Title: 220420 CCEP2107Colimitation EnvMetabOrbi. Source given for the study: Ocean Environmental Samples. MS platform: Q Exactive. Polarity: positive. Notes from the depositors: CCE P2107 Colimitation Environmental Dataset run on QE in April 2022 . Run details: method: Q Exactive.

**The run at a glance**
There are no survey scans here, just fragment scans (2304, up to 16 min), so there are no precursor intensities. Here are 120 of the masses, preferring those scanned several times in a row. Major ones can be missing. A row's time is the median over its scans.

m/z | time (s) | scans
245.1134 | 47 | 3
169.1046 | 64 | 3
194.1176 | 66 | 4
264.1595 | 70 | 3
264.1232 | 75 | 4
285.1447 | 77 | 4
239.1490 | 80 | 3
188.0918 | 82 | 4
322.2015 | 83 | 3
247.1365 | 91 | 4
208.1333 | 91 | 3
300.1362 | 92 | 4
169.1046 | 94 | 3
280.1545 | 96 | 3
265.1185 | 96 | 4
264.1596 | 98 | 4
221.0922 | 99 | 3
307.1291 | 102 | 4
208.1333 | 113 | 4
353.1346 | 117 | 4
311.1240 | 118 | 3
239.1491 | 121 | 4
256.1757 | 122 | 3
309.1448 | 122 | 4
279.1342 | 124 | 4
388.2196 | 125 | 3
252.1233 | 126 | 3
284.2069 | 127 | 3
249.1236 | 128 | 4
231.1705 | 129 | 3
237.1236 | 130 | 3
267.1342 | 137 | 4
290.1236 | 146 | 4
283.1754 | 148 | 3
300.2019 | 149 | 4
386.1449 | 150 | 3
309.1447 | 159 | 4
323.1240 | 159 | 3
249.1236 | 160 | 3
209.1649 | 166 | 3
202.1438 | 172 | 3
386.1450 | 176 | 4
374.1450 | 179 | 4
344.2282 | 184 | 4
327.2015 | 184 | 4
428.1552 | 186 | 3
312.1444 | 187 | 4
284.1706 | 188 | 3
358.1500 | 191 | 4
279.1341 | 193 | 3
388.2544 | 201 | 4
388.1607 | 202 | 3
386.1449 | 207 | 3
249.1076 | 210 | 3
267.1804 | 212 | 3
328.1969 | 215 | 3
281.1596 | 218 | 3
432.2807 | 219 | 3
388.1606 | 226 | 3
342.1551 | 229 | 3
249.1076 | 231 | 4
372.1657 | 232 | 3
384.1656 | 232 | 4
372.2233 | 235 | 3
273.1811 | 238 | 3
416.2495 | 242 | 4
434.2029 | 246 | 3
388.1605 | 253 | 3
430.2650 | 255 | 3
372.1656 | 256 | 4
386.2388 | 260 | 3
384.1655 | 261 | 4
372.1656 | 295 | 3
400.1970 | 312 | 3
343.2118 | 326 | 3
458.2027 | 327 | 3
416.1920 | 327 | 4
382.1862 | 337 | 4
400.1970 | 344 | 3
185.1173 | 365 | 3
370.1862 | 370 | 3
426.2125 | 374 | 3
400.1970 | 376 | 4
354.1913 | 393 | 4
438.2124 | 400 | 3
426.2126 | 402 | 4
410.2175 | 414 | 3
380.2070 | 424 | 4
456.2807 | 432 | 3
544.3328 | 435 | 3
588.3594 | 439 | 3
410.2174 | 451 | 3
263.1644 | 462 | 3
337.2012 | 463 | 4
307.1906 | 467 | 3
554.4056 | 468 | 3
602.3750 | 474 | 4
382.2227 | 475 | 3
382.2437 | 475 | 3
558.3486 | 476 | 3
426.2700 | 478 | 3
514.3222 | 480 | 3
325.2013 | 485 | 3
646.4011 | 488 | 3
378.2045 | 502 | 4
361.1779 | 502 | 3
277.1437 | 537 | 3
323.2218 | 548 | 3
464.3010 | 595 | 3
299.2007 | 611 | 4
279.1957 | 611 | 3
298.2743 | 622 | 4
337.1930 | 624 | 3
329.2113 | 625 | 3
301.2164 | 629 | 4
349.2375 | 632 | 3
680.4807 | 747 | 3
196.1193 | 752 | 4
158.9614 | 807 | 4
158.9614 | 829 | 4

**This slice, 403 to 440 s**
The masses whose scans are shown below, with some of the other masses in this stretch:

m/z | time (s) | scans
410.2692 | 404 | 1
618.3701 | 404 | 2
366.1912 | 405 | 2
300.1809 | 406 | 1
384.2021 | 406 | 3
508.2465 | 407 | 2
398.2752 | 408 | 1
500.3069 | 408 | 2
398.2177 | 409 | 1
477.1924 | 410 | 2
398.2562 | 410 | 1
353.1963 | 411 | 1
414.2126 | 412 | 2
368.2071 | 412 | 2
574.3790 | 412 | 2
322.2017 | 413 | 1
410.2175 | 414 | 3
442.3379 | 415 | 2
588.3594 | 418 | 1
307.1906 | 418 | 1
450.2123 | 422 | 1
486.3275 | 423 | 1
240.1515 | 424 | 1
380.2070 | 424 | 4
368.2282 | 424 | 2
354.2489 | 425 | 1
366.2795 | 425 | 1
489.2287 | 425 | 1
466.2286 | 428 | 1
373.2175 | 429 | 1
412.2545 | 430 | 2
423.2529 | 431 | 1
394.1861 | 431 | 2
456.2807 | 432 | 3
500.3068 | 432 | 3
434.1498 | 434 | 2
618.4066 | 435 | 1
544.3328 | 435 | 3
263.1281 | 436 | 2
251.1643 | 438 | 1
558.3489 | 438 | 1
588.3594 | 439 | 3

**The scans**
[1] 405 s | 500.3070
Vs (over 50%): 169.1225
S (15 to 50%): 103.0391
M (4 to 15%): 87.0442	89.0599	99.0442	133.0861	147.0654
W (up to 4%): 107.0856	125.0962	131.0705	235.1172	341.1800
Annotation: C22H46NO11+; most likely C22H42O11 as [M+NH4]+. No structure assigned. Estimated probability 0.97. Class: Carboxylic acids and derivatives.
Annotated peaks:
m/z 87.0442 C4H7O2+
m/z 89.0599 C4H9O2+
m/z 99.0442 C5H7O2+
m/z 103.0391 C4H7O3+
m/z 133.0861 C6H13O3+
m/z 147.0654 C6H11O4+
m/z 169.1225 C10H17O2+

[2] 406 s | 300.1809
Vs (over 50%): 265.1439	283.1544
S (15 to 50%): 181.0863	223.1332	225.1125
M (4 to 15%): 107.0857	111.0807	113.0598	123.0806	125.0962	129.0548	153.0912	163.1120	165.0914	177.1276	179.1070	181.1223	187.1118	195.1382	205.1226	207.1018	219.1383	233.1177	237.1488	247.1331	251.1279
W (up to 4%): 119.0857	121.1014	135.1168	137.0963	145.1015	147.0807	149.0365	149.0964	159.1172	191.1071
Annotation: C15H26NO5+; most likely C15H22O5 as [M+NH4]+. No structure assigned. Estimated probability 0.98.
Annotated peaks:
m/z 107.0857 C8H11+
m/z 111.0807 C7H11O+
m/z 113.0598 C6H9O2+
m/z 123.0806 C8H11O+
m/z 125.0962 C8H13O+
m/z 129.0548 C6H9O3+
m/z 153.0912 C9H13O2+
m/z 163.1120 C11H15O+
m/z 165.0914 C10H13O2+
m/z 177.1276 C12H17O+
m/z 179.1070 C11H15O2+
m/z 181.0863 C10H13O3+
m/z 181.1223 C11H17O2+
m/z 187.1118 C13H15O+
m/z 195.1382 C12H19O2+
m/z 205.1226 C13H17O2+
m/z 207.1018 C12H15O3+
m/z 219.1383 C14H19O2+
m/z 223.1332 C13H19O3+ (loss of C2H7NO2)
m/z 225.1125 C12H17O4+ (loss of C3H9NO)
m/z 233.1177 C14H17O3+
m/z 237.1488 C14H21O3+ (loss of CH5NO2)
m/z 247.1331 C15H19O3+ (loss of 2 H2O + NH3)
m/z 251.1279 C14H19O4+
m/z 265.1439 C15H21O4+ (loss of H2O + NH3)
m/z 283.1544 C15H23O5+ (loss of NH3)

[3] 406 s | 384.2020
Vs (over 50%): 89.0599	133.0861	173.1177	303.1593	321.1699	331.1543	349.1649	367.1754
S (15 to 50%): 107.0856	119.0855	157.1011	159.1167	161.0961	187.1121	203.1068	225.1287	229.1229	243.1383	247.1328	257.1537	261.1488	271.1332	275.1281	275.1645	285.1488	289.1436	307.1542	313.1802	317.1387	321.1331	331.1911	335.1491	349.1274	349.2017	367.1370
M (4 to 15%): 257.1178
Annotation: C19H30NO7+; most likely C19H26O7 as [M+NH4]+. No structure assigned. Estimated probability 0.99.
Annotated peaks:
m/z 89.0599 C4H9O2+
m/z 107.0856 C8H11+
m/z 119.0855 C9H11+
m/z 133.0861 C6H13O3+
m/z 157.1011 C12H13+
m/z 159.1167 C12H15+
m/z 161.0961 C11H13O+
m/z 173.1177 C9H17O3+
m/z 187.1121 C13H15O+
m/z 203.1068 C13H15O2+
m/z 243.1383 C16H19O2+
m/z 247.1328 C15H19O3+
m/z 257.1178 C16H17O3+
m/z 257.1537 C17H21O2+
m/z 261.1488 C16H21O3+
m/z 271.1332 C17H19O3+
m/z 275.1281 C16H19O4+
m/z 275.1645 C17H23O3+
m/z 285.1488 C18H21O3+
m/z 289.1436 C17H21O4+
m/z 303.1593 C18H23O4+
m/z 307.1542 C17H23O5+ (loss of C2H7NO2)
m/z 317.1387 C18H21O5+
m/z 321.1331 C17H21O6+
m/z 321.1699 C18H25O5+ (loss of CH5NO2)
m/z 331.1543 C19H23O5+ (loss of 2 H2O + NH3)
m/z 335.1491 C18H23O6+
m/z 349.1649 C19H25O6+ (loss of H2O + NH3)
m/z 367.1754 C19H27O7+ (loss of NH3)

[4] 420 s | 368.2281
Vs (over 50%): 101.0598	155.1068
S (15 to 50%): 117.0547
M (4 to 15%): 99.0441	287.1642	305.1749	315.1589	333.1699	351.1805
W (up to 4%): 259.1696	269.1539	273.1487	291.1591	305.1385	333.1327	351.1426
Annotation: C16H34NO8+; most likely C16H30O8 as [M+NH4]+. No structure assigned. Estimated probability 0.88.
Annotated peaks:
m/z 99.0441 C5H7O2+
m/z 101.0598 C5H9O2+
m/z 117.0547 C5H9O3+
m/z 155.1068 C9H15O2+

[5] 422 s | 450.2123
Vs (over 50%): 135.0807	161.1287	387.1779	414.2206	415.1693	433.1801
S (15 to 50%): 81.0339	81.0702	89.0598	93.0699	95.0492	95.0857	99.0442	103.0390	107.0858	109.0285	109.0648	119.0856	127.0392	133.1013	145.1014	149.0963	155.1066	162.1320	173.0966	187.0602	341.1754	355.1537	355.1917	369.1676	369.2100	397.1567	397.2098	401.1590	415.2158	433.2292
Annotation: Best ion formula, uncertain: C23H32NO8+. Another ion of the same compound would help confirm this. Estimated probability 0.79.
Annotated peaks:
m/z 81.0339 C5H5O+
m/z 81.0702 C6H9+
m/z 89.0598 C4H9O2+
m/z 93.0699 C7H9+
m/z 95.0492 C6H7O+
m/z 95.0857 C7H11+
m/z 99.0442 C5H7O2+
m/z 103.0390 C4H7O3+
m/z 107.0858 C8H11+
m/z 109.0285 C6H5O2+
m/z 109.0648 C7H9O+
m/z 119.0856 C9H11+
m/z 127.0392 C6H7O3+
m/z 133.1013 C10H13+
m/z 135.0807 C9H11O+
m/z 145.1014 C11H13+
m/z 149.0963 C10H13O+
m/z 155.1066 C9H15O2+
m/z 173.0966 C12H13O+
m/z 187.0602 C8H11O5+
m/z 341.1754 C21H25O4+
m/z 355.1537 C21H23O5+
m/z 355.1917 C22H27O4+ (loss of CH5NO4)
m/z 397.2098 C20H31NO7+•
m/z 401.1590 C22H25O7+

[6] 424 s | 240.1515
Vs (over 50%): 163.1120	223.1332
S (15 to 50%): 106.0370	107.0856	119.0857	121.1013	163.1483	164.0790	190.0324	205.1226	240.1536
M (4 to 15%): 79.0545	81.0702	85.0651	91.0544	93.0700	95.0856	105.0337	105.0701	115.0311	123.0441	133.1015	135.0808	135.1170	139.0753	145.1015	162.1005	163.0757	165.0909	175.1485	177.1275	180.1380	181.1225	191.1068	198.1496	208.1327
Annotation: Fragments with one fitting formula: 163.1483 C12H19+, 145.1015 C11H13+, 135.1170 C10H15+, 133.1015 C10H13+, 121.1013 C9H13+, 119.0857 C9H11+, 107.0856 C8H11+, 105.0701 C8H9+, 95.0856 C7H11+, 93.0700 C7H9+, 91.0544 C7H7+, 81.0702 C6H9+. No confident formula. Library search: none.

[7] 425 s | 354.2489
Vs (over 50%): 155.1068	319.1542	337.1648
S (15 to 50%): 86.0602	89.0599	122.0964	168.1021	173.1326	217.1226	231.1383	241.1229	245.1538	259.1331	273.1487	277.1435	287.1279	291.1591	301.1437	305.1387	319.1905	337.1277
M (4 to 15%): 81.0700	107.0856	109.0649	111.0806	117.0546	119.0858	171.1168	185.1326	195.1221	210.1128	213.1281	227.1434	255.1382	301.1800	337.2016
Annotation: The ion is C16H36NO7+. Much of the strong signal is not assigned to this ion.

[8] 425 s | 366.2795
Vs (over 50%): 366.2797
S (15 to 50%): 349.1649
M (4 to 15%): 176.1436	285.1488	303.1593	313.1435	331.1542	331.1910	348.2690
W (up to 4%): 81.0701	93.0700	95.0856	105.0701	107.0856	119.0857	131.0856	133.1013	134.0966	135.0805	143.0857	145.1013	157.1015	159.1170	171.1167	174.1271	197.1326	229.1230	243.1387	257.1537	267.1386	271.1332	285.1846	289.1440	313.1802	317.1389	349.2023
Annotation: Neutral losses: H2O to 348.2690. Fragments with one fitting formula: 171.1167 C13H15+, 159.1170 C12H15+, 157.1015 C12H13+, 145.1013 C11H13+, 143.0857 C11H11+, 135.0805 C9H11O+, 134.0966 C9H12N+, 133.1013 C10H13+, 131.0856 C10H11+, 119.0857 C9H11+, 107.0856 C8H11+, 105.0701 C8H9+, 95.0856 C7H11+, 93.0700 C7H9+, 81.0701 C6H9+. No confident formula. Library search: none.

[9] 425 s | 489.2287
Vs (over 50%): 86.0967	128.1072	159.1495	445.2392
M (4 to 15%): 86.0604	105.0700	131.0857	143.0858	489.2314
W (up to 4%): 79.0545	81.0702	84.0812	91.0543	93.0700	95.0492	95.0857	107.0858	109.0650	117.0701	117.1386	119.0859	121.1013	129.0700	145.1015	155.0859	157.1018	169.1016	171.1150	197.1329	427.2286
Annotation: Neutral losses: CO2 to 445.2392. Fragments with one fitting formula: 159.1495 C8H19N2O+, 128.1072 C7H14NO+, 86.0967 C5H12N+. Often a marker: 86.0967 (leucine or isoleucine immonium); isomers are possible. Ranked ion formulas (unconfirmed): C31H29N4O2+, score 0.29. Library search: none.

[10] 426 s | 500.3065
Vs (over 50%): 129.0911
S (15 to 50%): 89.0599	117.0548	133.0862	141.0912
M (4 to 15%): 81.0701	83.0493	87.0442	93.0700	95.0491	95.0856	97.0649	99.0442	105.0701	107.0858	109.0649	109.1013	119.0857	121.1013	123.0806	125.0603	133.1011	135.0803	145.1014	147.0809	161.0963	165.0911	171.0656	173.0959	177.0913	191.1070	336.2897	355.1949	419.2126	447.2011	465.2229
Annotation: C22H46NO11+; most likely C22H42O11 as [M+NH4]+. No structure assigned. Estimated probability 0.91. Class: Carboxylic acids and derivatives. This scan alone may not settle the call.
Annotated peaks:
m/z 81.0701 C6H9+
m/z 83.0493 C5H7O+
m/z 87.0442 C4H7O2+
m/z 89.0599 C4H9O2+
m/z 93.0700 C7H9+
m/z 95.0491 C6H7O+
m/z 95.0856 C7H11+
m/z 97.0649 C6H9O+
m/z 99.0442 C5H7O2+
m/z 105.0701 C8H9+
m/z 107.0858 C8H11+
m/z 109.0649 C7H9O+
m/z 109.1013 C8H13+
m/z 117.0548 C5H9O3+
m/z 119.0857 C9H11+
m/z 121.1013 C9H13+
m/z 123.0806 C8H11O+
m/z 125.0603 C7H9O2+
m/z 129.0911 C7H13O2+
m/z 133.0862 C6H13O3+
m/z 133.1011 C10H13+
m/z 135.0803 C9H11O+
m/z 141.0912 C8H13O2+
m/z 145.1014 C11H13+
m/z 147.0809 C10H11O+
m/z 161.0963 C11H13O+
m/z 165.0911 C10H13O2+
m/z 171.0656 C8H11O4+
m/z 173.0959 C12H13O+
m/z 177.0913 C11H13O2+
m/z 191.1070 C12H15O2+
m/z 336.2897 C21H38NO2+

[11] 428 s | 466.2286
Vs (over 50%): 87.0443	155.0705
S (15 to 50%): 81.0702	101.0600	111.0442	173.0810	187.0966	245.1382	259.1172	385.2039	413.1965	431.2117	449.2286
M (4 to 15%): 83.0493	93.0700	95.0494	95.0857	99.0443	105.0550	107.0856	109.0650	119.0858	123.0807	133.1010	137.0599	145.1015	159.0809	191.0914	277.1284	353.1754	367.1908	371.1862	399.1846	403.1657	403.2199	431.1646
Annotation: Tentatively CC(O)CC(=O)OC(C)CC(=O)OC(C)CC(=O)OC(C)CC(=O)OC(C)CC(=O)O or a related isomer (C20H32O11, [M+NH4]+). Estimated probability 0.50.
Annotated peaks:
m/z 81.0702 C6H9+
m/z 83.0493 C5H7O+
m/z 87.0443 C4H7O2+
m/z 93.0700 C7H9+
m/z 95.0494 C6H7O+
m/z 95.0857 C7H11+
m/z 99.0443 C5H7O2+
m/z 101.0600 C5H9O2+
m/z 105.0550 C4H9O3+
m/z 107.0856 C8H11+
m/z 109.0650 C7H9O+
m/z 111.0442 C6H7O2+
m/z 119.0858 C9H11+
m/z 123.0807 C8H11O+
m/z 133.1010 C10H13+
m/z 137.0599 C8H9O2+
m/z 145.1015 C11H13+
m/z 155.0705 C8H11O3+
m/z 159.0809 C11H11O+
m/z 173.0810 C8H13O4+
m/z 187.0966 C9H15O4+
m/z 191.0914 C8H15O5+
m/z 245.1382 C12H21O5+
m/z 259.1172 C12H19O6+
m/z 277.1284 C12H21O7+
m/z 403.2199 C19H33NO8+•
Ranked candidates for C20H32O11 [M+NH4]+:
29% CC(O)CC(=O)OC(C)CC(=O)OC(C)CC(=O)OC(C)CC(=O)OC(C)CC(=O)O
71% something else

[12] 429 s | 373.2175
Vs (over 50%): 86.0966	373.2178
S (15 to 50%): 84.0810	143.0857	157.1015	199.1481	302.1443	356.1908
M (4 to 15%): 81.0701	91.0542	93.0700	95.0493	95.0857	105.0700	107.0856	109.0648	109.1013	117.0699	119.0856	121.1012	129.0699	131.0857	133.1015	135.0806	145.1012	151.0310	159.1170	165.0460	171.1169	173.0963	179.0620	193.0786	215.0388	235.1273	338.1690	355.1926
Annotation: Neutral losses: NH3 to 356.1908. Fragments with one fitting formula: 171.1169 C13H15+, 159.1170 C12H15+, 157.1015 C12H13+, 145.1012 C11H13+, 143.0857 C11H11+, 133.1015 C10H13+, 131.0857 C10H11+, 129.0699 C10H9+, 121.1012 C9H13+, 119.0856 C9H11+, 117.0699 C9H9+, 109.1013 C8H13+, 109.0648 C7H9O+, 107.0856 C8H11+, 105.0700 C8H9+, 95.0857 C7H11+, 93.0700 C7H9+, 91.0542 C7H7+, 86.0966 C5H12N+, 84.0810 C5H10N+, 81.0701 C6H9+. Often a marker: 86.0966 (leucine or isoleucine immonium), 84.0810 (lysine or pipecolate immonium); isomers are possible. No confident formula. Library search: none.

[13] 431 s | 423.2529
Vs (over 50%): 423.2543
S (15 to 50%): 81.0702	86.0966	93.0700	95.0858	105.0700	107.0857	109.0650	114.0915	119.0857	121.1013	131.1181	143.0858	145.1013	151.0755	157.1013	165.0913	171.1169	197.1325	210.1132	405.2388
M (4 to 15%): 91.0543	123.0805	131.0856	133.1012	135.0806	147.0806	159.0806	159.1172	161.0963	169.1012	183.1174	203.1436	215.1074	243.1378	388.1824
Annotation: Fragments with one fitting formula: 171.1169 C13H15+, 169.1012 C13H13+, 165.0913 C10H13O2+, 159.1172 C12H15+, 157.1013 C12H13+, 151.0755 C9H11O2+, 145.1013 C11H13+, 143.0858 C11H11+, 135.0806 C9H11O+, 133.1012 C10H13+, 131.1181 C6H15N2O+, 131.0856 C10H11+, 123.0805 C8H11O+, 121.1013 C9H13+, 119.0857 C9H11+, 114.0915 C6H12NO+, 109.0650 C7H9O+, 107.0857 C8H11+, 105.0700 C8H9+, 95.0858 C7H11+, 93.0700 C7H9+, 91.0543 C7H7+, 86.0966 C5H12N+, 81.0702 C6H9+. Often a marker: 91.0543 (benzyl or tropylium), 86.0966 (leucine or isoleucine immonium); isomers are possible. Ranked ion formulas (unconfirmed): C19H39N2O6S+, score 0.10. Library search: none.

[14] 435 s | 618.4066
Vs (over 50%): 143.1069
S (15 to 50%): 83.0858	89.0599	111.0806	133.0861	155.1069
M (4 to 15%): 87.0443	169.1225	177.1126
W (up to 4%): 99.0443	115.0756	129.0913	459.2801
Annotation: C28H60NO13+; most likely C28H56O13 as [M+NH4]+. No structure assigned. Estimated probability 0.99.
Annotated peaks:
m/z 83.0858 C6H11+
m/z 87.0443 C4H7O2+
m/z 89.0599 C4H9O2+
m/z 111.0806 C7H11O+
m/z 133.0861 C6H13O3+
m/z 143.1069 C8H15O2+
m/z 155.1069 C9H15O2+
m/z 169.1225 C10H17O2+
m/z 177.1126 C8H17O4+

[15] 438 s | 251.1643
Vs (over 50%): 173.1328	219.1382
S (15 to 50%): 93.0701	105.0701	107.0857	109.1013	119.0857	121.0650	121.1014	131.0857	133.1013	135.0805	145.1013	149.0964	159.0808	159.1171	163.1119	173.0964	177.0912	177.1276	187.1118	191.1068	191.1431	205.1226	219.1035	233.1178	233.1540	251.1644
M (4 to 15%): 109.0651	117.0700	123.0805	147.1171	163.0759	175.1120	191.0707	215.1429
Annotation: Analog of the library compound (CC(C(=O)O)=C1CCC2(C)CCC(=O)C(C)C2C1=O); mass difference -13.9793, +H2 -O. (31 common, 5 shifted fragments) Formula C15H22O3, [M+H]+. Reads as a carbonyl reduced to CH2. The formula is firmer than the structure.
Annotated peaks:
m/z 93.0701 C7H9+
m/z 105.0701 C8H9+
m/z 107.0857 C8H11+
m/z 109.0651 C7H9O+
m/z 109.1013 C8H13+
m/z 117.0700 C9H9+
m/z 119.0857 C9H11+
m/z 121.0650 C8H9O+
m/z 121.1014 C9H13+
m/z 123.0805 C8H11O+
m/z 131.0857 C10H11+
m/z 133.1013 C10H13+
m/z 135.0805 C9H11O+
m/z 145.1013 C11H13+
m/z 147.1171 C11H15+
m/z 149.0964 C10H13O+
m/z 159.1171 C12H15+ (loss of C3H8O3)
m/z 163.1119 C11H15O+ (loss of C4H8O2)
m/z 173.0964 C12H13O+
m/z 173.1328 C13H17+ (loss of C2H6O3)
m/z 175.1120 C12H15O+ (loss of C3H8O2)
m/z 177.0912 C11H13O2+ (loss of C4H10O)
m/z 177.1276 C12H17O+ (loss of C3H6O2)
m/z 191.1068 C12H15O2+ (loss of C3H8O)
m/z 191.1431 C13H19O+ (loss of C2H4O2)
m/z 205.1226 C13H17O2+ (loss of C2H6O)
m/z 215.1429 C15H19O+ (loss of 2 H2O)
m/z 219.1382 C14H19O2+ (loss of CH4O)
m/z 233.1540 C15H21O2+ (loss of H2O)
m/z 251.1644 C15H23O3+ precursor

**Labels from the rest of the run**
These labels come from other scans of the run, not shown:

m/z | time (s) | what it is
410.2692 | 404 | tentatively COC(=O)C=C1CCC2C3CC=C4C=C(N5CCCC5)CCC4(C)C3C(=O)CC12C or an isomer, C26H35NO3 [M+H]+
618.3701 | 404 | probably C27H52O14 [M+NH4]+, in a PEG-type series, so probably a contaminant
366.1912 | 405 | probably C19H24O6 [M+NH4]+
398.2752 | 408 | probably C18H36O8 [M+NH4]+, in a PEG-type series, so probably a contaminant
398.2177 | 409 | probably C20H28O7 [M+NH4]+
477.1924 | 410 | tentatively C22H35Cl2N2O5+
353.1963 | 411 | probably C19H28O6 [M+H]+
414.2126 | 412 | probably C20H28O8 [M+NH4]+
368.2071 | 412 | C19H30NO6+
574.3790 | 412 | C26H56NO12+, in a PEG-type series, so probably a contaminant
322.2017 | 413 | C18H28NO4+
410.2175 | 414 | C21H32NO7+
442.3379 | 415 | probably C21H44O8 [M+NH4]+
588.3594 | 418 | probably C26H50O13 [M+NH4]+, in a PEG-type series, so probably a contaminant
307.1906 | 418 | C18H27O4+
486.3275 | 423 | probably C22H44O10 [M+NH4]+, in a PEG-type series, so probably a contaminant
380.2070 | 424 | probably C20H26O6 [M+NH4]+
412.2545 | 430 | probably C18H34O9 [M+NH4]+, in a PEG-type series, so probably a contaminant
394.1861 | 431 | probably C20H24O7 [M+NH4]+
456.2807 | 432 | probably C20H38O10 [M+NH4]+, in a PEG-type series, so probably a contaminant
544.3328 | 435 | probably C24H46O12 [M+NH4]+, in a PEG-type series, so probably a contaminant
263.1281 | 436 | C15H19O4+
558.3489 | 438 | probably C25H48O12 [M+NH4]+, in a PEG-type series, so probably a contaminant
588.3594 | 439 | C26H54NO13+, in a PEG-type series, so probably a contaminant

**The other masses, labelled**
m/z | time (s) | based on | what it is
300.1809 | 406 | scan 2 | probably C15H22O5 [M+NH4]+
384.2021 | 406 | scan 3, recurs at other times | probably C19H26O7 [M+NH4]+ (perhaps background, or a peak's tail)
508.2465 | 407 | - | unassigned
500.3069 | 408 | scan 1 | probably C22H42O11 [M+NH4]+, in a PEG-type series, so probably a contaminant
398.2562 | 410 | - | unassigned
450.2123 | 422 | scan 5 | tentatively C23H32NO8+
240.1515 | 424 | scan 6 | unassigned
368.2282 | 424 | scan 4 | probably C16H30O8 [M+NH4]+, in a PEG-type series, so probably a contaminant
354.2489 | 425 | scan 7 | probably C16H36NO7+ (the spectrum may be mixed), in a PEG-type series, so probably a contaminant
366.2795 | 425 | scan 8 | unassigned
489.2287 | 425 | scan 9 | unassigned
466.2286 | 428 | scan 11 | tentatively CC(O)CC(=O)OC(C)CC(=O)OC(C)CC(=O)OC(C)CC(=O)OC(C)CC(=O)O or an isomer, C20H32O11 [M+NH4]+
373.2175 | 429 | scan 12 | unassigned
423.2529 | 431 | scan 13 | unassigned
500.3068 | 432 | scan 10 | probably C22H42O11 [M+NH4]+, in a PEG-type series, so probably a contaminant
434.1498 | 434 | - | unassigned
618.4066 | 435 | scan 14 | probably C28H56O13 [M+NH4]+, in a PEG-type series, so probably a contaminant
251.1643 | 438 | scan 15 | probably C15H22O3 [M+H]+